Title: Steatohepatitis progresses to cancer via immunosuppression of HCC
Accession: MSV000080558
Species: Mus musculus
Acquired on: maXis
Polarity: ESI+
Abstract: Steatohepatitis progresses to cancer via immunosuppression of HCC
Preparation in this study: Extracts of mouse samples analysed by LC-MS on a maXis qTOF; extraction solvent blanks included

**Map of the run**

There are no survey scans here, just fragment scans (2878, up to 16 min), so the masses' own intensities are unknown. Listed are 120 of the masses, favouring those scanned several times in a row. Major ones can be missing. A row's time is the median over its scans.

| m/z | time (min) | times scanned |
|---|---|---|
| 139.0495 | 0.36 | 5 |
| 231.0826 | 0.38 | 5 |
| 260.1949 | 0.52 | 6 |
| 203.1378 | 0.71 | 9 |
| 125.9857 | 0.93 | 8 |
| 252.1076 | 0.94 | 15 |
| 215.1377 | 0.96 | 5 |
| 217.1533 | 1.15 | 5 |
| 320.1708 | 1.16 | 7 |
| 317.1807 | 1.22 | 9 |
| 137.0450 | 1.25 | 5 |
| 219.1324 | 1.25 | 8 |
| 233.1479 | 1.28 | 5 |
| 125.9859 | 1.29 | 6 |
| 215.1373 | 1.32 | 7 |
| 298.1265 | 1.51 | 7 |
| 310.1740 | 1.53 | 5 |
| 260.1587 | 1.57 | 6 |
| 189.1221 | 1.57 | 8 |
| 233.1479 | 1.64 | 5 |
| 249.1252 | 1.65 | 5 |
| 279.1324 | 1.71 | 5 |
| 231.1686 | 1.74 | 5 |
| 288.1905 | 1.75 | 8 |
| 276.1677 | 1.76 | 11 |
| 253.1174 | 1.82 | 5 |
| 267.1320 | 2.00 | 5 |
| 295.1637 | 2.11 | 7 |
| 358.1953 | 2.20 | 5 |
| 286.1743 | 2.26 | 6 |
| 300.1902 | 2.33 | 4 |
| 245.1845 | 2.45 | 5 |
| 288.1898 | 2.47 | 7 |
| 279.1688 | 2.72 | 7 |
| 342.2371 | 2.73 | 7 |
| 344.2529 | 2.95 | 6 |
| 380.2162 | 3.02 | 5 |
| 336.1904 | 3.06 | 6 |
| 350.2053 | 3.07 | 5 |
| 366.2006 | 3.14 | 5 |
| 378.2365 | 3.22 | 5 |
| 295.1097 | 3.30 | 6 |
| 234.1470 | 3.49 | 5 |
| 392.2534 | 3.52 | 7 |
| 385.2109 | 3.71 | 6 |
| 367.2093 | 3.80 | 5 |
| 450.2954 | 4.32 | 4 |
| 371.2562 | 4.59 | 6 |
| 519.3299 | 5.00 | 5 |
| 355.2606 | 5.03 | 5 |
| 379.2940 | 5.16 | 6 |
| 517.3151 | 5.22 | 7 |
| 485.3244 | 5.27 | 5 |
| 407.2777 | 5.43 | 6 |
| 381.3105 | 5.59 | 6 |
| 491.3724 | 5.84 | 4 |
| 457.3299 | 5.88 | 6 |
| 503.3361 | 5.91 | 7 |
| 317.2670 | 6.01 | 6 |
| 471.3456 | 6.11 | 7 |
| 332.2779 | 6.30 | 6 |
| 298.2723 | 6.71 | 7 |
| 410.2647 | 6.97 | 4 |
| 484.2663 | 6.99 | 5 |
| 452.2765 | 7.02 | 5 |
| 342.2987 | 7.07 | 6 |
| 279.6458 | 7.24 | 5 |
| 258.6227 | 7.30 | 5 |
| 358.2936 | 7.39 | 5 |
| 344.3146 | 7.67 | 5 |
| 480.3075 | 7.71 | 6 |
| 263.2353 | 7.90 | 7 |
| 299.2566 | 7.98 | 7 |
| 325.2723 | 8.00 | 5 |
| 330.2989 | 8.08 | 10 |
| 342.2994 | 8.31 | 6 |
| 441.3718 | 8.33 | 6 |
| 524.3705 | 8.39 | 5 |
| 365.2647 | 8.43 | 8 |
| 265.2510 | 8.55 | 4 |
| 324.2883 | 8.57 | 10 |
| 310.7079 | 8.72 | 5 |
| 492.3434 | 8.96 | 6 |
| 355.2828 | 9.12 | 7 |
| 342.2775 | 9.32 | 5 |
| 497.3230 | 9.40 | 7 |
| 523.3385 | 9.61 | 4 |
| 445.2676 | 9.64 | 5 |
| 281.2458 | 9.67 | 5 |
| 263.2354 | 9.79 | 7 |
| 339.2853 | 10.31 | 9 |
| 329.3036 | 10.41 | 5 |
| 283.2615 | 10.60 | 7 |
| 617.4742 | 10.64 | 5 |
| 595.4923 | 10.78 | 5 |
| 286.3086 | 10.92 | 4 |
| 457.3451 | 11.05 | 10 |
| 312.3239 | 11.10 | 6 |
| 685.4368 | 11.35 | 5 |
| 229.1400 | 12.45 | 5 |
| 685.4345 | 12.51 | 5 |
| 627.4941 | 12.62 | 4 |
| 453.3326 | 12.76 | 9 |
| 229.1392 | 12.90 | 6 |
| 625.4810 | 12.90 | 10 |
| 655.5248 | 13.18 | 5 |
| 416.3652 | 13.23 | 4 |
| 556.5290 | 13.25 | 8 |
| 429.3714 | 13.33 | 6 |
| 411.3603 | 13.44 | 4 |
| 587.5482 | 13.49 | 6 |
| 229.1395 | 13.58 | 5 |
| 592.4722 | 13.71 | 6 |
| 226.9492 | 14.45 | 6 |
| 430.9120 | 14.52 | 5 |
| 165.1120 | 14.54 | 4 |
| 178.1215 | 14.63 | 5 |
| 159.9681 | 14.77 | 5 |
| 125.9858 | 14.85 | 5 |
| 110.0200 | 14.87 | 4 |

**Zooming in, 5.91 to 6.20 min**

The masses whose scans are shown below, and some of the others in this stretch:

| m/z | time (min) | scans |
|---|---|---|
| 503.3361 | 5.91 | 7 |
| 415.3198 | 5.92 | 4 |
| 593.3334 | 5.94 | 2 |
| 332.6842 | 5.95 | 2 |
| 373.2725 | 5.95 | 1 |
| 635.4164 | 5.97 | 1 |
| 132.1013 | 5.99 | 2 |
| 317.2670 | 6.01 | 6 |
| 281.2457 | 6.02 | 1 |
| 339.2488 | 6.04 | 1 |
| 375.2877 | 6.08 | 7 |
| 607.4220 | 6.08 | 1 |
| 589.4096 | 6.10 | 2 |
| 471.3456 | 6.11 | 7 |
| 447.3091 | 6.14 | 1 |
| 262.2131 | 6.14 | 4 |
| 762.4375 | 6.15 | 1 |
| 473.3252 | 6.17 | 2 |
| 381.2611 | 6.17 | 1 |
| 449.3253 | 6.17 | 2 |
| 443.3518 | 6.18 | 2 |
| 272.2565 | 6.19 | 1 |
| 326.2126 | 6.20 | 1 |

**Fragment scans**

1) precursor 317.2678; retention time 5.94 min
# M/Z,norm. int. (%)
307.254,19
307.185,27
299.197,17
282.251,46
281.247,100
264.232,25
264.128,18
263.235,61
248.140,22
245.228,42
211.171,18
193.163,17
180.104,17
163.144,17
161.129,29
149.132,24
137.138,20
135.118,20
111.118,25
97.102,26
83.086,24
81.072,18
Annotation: The ion is C18H37O4+. Some main peaks are unassigned, so the spectrum may be mixed.

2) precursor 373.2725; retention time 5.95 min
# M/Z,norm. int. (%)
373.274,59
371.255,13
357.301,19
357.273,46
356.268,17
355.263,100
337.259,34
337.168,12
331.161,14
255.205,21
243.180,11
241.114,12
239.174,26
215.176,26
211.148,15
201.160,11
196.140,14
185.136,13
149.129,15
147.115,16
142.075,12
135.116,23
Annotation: Ion formula probably C24H37O3+. Some main peaks are unassigned, so the spectrum may be mixed.

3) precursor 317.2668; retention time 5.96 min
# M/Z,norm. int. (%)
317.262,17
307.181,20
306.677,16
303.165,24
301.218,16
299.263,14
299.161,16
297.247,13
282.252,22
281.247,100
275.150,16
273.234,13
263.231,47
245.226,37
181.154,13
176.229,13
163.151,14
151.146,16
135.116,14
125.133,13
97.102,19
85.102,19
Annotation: Ion formula probably C18H37O4+. Some main peaks are unassigned, so the spectrum may be mixed.

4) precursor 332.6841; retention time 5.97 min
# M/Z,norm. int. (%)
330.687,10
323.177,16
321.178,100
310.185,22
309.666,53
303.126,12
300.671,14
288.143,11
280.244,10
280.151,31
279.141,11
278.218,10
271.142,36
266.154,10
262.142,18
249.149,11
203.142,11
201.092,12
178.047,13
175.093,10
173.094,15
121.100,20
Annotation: Small ions: 121.100 C9H13+. No confident formula. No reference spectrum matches.

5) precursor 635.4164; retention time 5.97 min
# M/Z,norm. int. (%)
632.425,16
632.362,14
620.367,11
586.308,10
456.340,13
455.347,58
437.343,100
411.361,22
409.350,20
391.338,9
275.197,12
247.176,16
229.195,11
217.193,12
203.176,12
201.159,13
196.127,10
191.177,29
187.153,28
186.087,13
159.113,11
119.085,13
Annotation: Ion formula probably C36H59O9+. Confidence 0.58.
Annotated peaks: m/z 455.347 C30H47O3+; m/z 437.343 C23H49O7+; m/z 411.361 C29H47O+; m/z 391.338 C22H47O5+; m/z 275.197 C18H27O2+; m/z 229.195 C17H25+; m/z 217.193 C16H25+; m/z 191.177 C14H23+; m/z 119.085 C9H11+

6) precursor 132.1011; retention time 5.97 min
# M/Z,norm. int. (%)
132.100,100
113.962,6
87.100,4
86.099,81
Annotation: Ion formula probably C6H14NO2+. A better scan would help confirm this.

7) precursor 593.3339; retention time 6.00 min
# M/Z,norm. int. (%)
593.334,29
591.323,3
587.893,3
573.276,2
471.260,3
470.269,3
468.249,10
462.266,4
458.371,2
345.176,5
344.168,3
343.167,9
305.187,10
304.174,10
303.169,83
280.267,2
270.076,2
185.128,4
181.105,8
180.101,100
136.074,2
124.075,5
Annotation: Tentatively Urobilinogen, CCC1=C(C)C(Cc2[nH]c(Cc3[nH]c(CC4NC(=O)C(C)=C4CC)c(C)c3CCC(=O)O)c(CCC(=O)O)c2C)NC1=O (C33H44N4O6, [M+H]+). Confidence 0.63. Class: Tetrapyrroles and derivatives.
Annotated peaks: m/z 593.334 C33H45N4O6+ (precursor); m/z 343.167 C24H23O2+; m/z 303.169 C17H23N2O3+; m/z 180.101 C10H14NO2+; m/z 124.075 C7H10NO+
Possible structures for C33H44N4O6 [M+H]+ (probability): 63% Urobilinogen, CCC1=C(C)C(Cc2[nH]c(Cc3[nH]c(CC4NC(=O)C(C)=C4CC)c(C)c3CCC(=O)O)c(CCC(=O)O)c2C)NC1=O; 6% CCC1=C(C)C(Cc2[nH]c(Cc3[nH]c(CC4NC(=O)C(CC)=C4C)c(C)c3CCC(=O)O)c(CCC(=O)O)c2C)NC1=O; 31% not listed

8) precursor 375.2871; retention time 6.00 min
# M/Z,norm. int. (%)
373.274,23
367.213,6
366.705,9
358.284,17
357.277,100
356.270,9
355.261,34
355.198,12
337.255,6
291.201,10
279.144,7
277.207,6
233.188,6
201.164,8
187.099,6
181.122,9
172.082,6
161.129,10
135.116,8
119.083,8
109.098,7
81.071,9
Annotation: Likely formula C24H38O3 ([M+H]+, ion C24H39O3+). Confidence 0.73. Class: Steroids and steroid derivatives.
Annotated peaks: m/z 357.277 C24H37O2+ loss of H2O; m/z 233.188 C16H25O+; m/z 201.164 C15H21+; m/z 181.122 C11H17O2+; m/z 135.116 C10H15+

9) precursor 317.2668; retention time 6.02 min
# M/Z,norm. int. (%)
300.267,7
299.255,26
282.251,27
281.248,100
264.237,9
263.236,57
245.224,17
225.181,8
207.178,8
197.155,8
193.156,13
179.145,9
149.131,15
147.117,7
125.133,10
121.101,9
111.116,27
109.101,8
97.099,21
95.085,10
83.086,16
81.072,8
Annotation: Likely formula C18H36O4 ([M+H]+, ion C18H37O4+). Confidence 0.95. Class: Fatty Acyls.
Annotated peaks: m/z 299.255 C18H35O3+ loss of H2O; m/z 281.248 C18H33O2+ loss of 2 H2O; m/z 263.236 C18H31O+ loss of 3 H2O; m/z 245.224 C18H29+; m/z 149.131 C11H17+; m/z 125.133 C9H17+; m/z 121.101 C9H13+; m/z 111.116 C8H15+; m/z 109.101 C8H13+; m/z 95.085 C7H11+; m/z 83.086 C6H11+
Possible structures for C18H36O4 [M+H]+ (probability): 11% 9,10-Dihydroxystearic acid, CCCCCCCCC(O)C(O)CCCCCCCC(=O)O; 8% 10,13-dihydroxyoctadecanoic acid, CCCCCC(O)CCC(O)CCCCCCCCC(=O)O; 6% 8,11-dihydroxyoctadecanoic acid, CCCCCCCC(O)CCC(O)CCCCCCC(=O)O; 6% 10,12-dihydroxyoctadecanoic acid, CCCCCCC(O)CC(O)CCCCCCCCC(=O)O; 5% 9,12-dihydroxy stearic acid, CCCCCCC(O)CCC(O)CCCCCCCC(=O)O; 64% not listed

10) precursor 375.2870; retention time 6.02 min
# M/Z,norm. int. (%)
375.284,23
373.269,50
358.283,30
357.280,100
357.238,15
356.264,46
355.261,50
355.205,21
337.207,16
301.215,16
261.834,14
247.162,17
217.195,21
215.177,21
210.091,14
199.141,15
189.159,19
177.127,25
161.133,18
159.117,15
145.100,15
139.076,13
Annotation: The ion is C24H39O3+.

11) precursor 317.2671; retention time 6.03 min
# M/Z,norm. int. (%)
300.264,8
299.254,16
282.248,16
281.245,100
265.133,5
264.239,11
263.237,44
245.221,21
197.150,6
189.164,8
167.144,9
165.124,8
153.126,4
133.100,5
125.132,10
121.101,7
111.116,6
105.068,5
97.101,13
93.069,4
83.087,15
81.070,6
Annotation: Likely formula C18H36O4 ([M+H]+, ion C18H37O4+). Confidence 0.96. Class: Fatty Acyls.
Annotated peaks: m/z 299.254 C18H35O3+ loss of H2O; m/z 281.245 C18H33O2+ loss of 2 H2O; m/z 263.237 C18H31O+ loss of 3 H2O; m/z 153.126 C10H17O+; m/z 133.100 C10H13+; m/z 125.132 C9H17+; m/z 121.101 C9H13+; m/z 111.116 C8H15+; m/z 105.068 C8H9+; m/z 97.101 C7H13+; m/z 93.069 C7H9+; m/z 81.070 C6H9+
Possible structures for C18H36O4 [M+H]+ (probability): 11% 9,10-Dihydroxystearic acid, CCCCCCCCC(O)C(O)CCCCCCCC(=O)O; 8% 10,13-dihydroxyoctadecanoic acid, CCCCCC(O)CCC(O)CCCCCCCCC(=O)O; 6% 8,11-dihydroxyoctadecanoic acid, CCCCCCCC(O)CCC(O)CCCCCCC(=O)O; 6% 10,12-dihydroxyoctadecanoic acid, CCCCCCC(O)CC(O)CCCCCCCCC(=O)O; 5% 9,12-dihydroxy stearic acid, CCCCCCC(O)CCC(O)CCCCCCCC(=O)O; 64% not listed

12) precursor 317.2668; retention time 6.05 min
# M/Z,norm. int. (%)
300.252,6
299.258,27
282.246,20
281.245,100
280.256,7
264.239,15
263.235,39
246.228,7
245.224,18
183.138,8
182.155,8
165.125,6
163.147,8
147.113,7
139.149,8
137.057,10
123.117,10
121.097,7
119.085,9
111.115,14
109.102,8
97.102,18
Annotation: Likely formula C18H36O4 ([M+H]+, ion C18H37O4+). Confidence 0.94. Class: Fatty Acyls.
Annotated peaks: m/z 299.258 C18H35O3+ loss of H2O; m/z 281.245 C18H33O2+ loss of 2 H2O; m/z 263.235 C18H31O+ loss of 3 H2O; m/z 245.224 C18H29+; m/z 165.125 C11H17O+; m/z 163.147 C12H19+; m/z 123.117 C9H15+; m/z 119.085 C9H11+; m/z 111.115 C8H15+
Possible structures for C18H36O4 [M+H]+ (probability): 11% 9,10-Dihydroxystearic acid, CCCCCCCCC(O)C(O)CCCCCCCC(=O)O; 8% 10,13-dihydroxyoctadecanoic acid, CCCCCC(O)CCC(O)CCCCCCCCC(=O)O; 6% 8,11-dihydroxyoctadecanoic acid, CCCCCCCC(O)CCC(O)CCCCCCC(=O)O; 6% 10,12-dihydroxyoctadecanoic acid, CCCCCCC(O)CC(O)CCCCCCCCC(=O)O; 5% 9,12-dihydroxy stearic acid, CCCCCCC(O)CCC(O)CCCCCCCC(=O)O; 64% not listed

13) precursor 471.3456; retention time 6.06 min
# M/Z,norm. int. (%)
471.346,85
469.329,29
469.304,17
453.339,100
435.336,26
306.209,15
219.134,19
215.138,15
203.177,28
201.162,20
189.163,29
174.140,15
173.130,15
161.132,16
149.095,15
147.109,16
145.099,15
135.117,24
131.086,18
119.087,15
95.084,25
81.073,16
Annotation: The ion is C30H47O4+.

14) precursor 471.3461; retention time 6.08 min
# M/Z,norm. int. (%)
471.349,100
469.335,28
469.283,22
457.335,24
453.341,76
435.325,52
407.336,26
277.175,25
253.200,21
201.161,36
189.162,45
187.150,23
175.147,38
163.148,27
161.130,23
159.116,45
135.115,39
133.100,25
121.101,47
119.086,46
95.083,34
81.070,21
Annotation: Precursor loses 2 H2O to 435.325. Small ions: 163.148 C12H19+, 159.116 C12H15+, 121.101 C9H13+, 81.070 C6H9+. No confident formula. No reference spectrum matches.

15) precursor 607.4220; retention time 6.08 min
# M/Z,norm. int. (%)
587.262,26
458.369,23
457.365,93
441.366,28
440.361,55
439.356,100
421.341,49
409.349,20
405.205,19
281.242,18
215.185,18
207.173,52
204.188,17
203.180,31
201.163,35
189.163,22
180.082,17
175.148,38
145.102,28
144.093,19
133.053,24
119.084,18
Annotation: Ion formula probably C35H59O8+. A better scan would help confirm this. Confidence 0.77.
Annotated peaks: m/z 457.365 C30H49O3+; m/z 439.356 C30H47O2+; m/z 207.173 C14H23O+; m/z 203.180 C15H23+; m/z 201.163 C15H21+; m/z 189.163 C14H21+; m/z 175.148 C13H19+; m/z 119.084 C9H11+

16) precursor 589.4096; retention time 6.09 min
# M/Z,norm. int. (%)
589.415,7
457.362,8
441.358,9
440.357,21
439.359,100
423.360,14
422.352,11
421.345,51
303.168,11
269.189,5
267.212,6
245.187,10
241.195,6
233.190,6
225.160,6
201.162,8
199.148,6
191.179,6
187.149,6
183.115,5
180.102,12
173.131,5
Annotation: Likely formula C35H56O7 ([M+H]+, ion C35H57O7+).

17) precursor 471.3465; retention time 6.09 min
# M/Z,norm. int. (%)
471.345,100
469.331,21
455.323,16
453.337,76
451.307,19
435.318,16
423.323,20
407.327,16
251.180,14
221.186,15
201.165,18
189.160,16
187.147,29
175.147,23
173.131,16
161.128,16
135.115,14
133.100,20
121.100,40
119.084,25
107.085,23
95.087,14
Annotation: Likely formula C30H46O4 ([M+H]+, ion C30H47O4+). Confidence 0.84. Class: Prenol lipids.
Annotated peaks: m/z 471.345 C30H47O4+ (precursor); m/z 453.337 C30H45O3+ loss of H2O; m/z 423.323 C29H43O2+ loss of CH4O2; m/z 407.327 C29H43O+ loss of CH2O2 + H2O; m/z 251.180 C19H23+; m/z 187.147 C14H19+; m/z 175.147 C13H19+; m/z 173.131 C13H17+; m/z 135.115 C10H15+; m/z 133.100 C10H13+; m/z 121.100 C9H13+; m/z 119.084 C9H11+; m/z 107.085 C8H11+
Possible structures (probability): 6% 3beta-3,24-Dihydroxy-9(11),12-oleanadien-30-oic acid, CC1(C(=O)O)CCC2(C)CCC3(C)C(=CC=C4C5(C)CCC(O)C(C)(CO)C5CCC43C)C2C1 as [M+H]+; 5% Asiatic Acid, CC1CCC2(C(=O)O)CCC3(C)C(=CCC4C5(C)CC(O)C(O)C(C)(CO)C5CCC43C)C2C1C as [M+H-H2O]+; 4% C=C(C)C1CCC2(C(=O)O)CCC3(C)C(CCC4C5(C)CCC(=O)C(C)(C)C5C(O)CC43C)C12 as [M+H]+; 3% Lantic acid, CC1CCC2(C(=O)O)CCC3(C)C(=CCC4C56CCC(O)(OC5)C(C)(C)C6CCC43C)C2C1C as [M+H]+; 82% not listed

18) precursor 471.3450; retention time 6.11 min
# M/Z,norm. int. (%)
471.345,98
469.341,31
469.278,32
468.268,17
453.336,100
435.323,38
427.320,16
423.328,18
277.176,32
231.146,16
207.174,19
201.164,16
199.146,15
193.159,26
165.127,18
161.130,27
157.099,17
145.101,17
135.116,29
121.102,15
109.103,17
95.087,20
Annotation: Likely enoxolone, CC1(C(=O)O)CCC2(C)CCC3(C)C(=CC(=O)C4C5(C)CCC(O)C(C)(C)C5CCC43C)C2C1 (C30H46O4, [M+H]+). Confidence 0.77.
Annotated peaks: m/z 471.345 C30H47O4+ (precursor); m/z 453.336 C30H45O3+ loss of H2O; m/z 435.323 C30H43O2+ loss of 2 H2O; m/z 427.320 C28H43O3+ loss of C2H4O; m/z 277.176 C17H25O3+; m/z 207.174 C14H23O+; m/z 199.146 C15H19+; m/z 193.159 C13H21O+; m/z 165.127 C11H17O+; m/z 161.130 C12H17+; m/z 145.101 C11H13+; m/z 135.116 C10H15+
Possible structures for C30H46O4 [M+H]+ (probability): 77% enoxolone, CC1(C(=O)O)CCC2(C)CCC3(C)C(=CC(=O)C4C5(C)CCC(O)C(C)(C)C5CCC43C)C2C1; 4% C=C1C(O)C(O)CC2(C)C3CCC45OC(=O)C6(CCC(C)C(C)C64)CCC5(C)C3(C)CCC12C; 19% not listed

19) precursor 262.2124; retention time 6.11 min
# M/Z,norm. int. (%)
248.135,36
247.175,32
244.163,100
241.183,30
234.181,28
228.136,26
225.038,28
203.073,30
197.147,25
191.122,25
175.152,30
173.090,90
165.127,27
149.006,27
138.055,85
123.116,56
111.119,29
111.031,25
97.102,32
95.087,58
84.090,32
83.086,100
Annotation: Precursor loses C2H4 to 234.181. Small ions: 83.086 C6H11+. No confident formula. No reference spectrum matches.

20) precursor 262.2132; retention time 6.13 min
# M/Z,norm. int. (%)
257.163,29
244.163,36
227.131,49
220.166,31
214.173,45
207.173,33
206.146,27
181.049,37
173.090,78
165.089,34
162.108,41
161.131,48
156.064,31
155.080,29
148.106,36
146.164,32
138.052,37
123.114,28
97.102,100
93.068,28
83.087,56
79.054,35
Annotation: Precursor loses C3H6 to 220.166. Small ions: 146.164 C7H20N3+, 97.102 C7H13+. No confident formula. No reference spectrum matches.

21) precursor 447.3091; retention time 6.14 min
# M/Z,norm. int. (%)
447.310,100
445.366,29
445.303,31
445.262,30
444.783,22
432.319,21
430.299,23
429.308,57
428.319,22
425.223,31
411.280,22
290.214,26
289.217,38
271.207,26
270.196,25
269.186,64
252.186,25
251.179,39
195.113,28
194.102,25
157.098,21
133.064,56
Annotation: Ion formula probably C27H43O5+. Some main peaks are unassigned, so the spectrum may be mixed.

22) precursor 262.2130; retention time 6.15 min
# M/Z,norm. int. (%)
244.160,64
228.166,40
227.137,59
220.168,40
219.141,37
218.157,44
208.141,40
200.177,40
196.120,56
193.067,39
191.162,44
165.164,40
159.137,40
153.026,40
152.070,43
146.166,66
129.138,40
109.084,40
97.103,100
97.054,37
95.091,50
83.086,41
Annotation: Small ions: 165.164 C12H21+, 146.166 C7H20N3+, 129.138 C7H17N2+, 83.086 C6H11+. No confident formula. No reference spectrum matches.

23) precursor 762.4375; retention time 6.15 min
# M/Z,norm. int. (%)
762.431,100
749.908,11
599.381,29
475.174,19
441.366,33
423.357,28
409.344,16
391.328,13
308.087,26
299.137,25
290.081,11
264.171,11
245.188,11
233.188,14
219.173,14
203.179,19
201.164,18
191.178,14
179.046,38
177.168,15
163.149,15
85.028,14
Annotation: Small ions: 85.028 C4H5O2+. No confident formula. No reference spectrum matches.

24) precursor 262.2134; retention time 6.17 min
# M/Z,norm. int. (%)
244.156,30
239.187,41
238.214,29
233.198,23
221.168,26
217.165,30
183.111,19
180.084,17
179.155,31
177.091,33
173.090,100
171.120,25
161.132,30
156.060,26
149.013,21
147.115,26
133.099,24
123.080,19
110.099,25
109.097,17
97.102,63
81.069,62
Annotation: Small ions: 97.102 C7H13+, 81.069 C6H9+. No confident formula. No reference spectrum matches.

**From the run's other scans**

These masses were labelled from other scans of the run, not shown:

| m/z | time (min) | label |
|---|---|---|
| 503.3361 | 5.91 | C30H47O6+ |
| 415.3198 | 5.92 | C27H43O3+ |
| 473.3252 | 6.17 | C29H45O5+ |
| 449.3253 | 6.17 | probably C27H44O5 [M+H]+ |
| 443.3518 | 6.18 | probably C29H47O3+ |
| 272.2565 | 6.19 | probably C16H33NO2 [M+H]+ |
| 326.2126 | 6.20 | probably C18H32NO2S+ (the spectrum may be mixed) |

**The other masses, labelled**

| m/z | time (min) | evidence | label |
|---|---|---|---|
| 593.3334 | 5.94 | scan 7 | tentatively Urobilinogen, C33H44N4O6 [M+H]+ |
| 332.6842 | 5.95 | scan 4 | unknown |
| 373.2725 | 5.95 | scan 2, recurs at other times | tentatively C24H37O3+ (the spectrum may be mixed) (perhaps background, or a peak's tail) |
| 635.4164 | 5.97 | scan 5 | tentatively C36H59O9+ |
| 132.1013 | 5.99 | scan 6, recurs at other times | tentatively C6H14NO2+ (perhaps background, or a peak's tail) |
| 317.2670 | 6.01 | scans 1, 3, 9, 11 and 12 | probably C18H36O4 [M+H]+ |
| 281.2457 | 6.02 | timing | probably [M+H-2H2O]+ of the molecule that gives 317.2670 (C18H36O4) |
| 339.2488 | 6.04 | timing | probably [M+Na]+ of the molecule that gives 317.2670 (C18H36O4) |
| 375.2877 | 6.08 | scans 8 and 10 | probably C24H38O3 [M+H]+ |
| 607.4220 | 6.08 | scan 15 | tentatively C35H59O8+ |
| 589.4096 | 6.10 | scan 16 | probably C35H56O7 [M+H]+ |
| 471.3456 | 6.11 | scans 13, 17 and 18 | likely enoxolone, C30H46O4 [M+H]+ |
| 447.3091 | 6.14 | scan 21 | tentatively C27H43O5+ (the spectrum may be mixed) |
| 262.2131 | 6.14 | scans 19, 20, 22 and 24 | unknown |
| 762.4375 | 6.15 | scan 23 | unknown |
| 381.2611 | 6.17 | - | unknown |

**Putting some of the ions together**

- At 6.01 min, 3 masses probably come from one molecule, C18H36O4: 317.2670 [M+H]+, 339.2488 [M+Na]+ and 281.2457 [M+H-2H2O]+.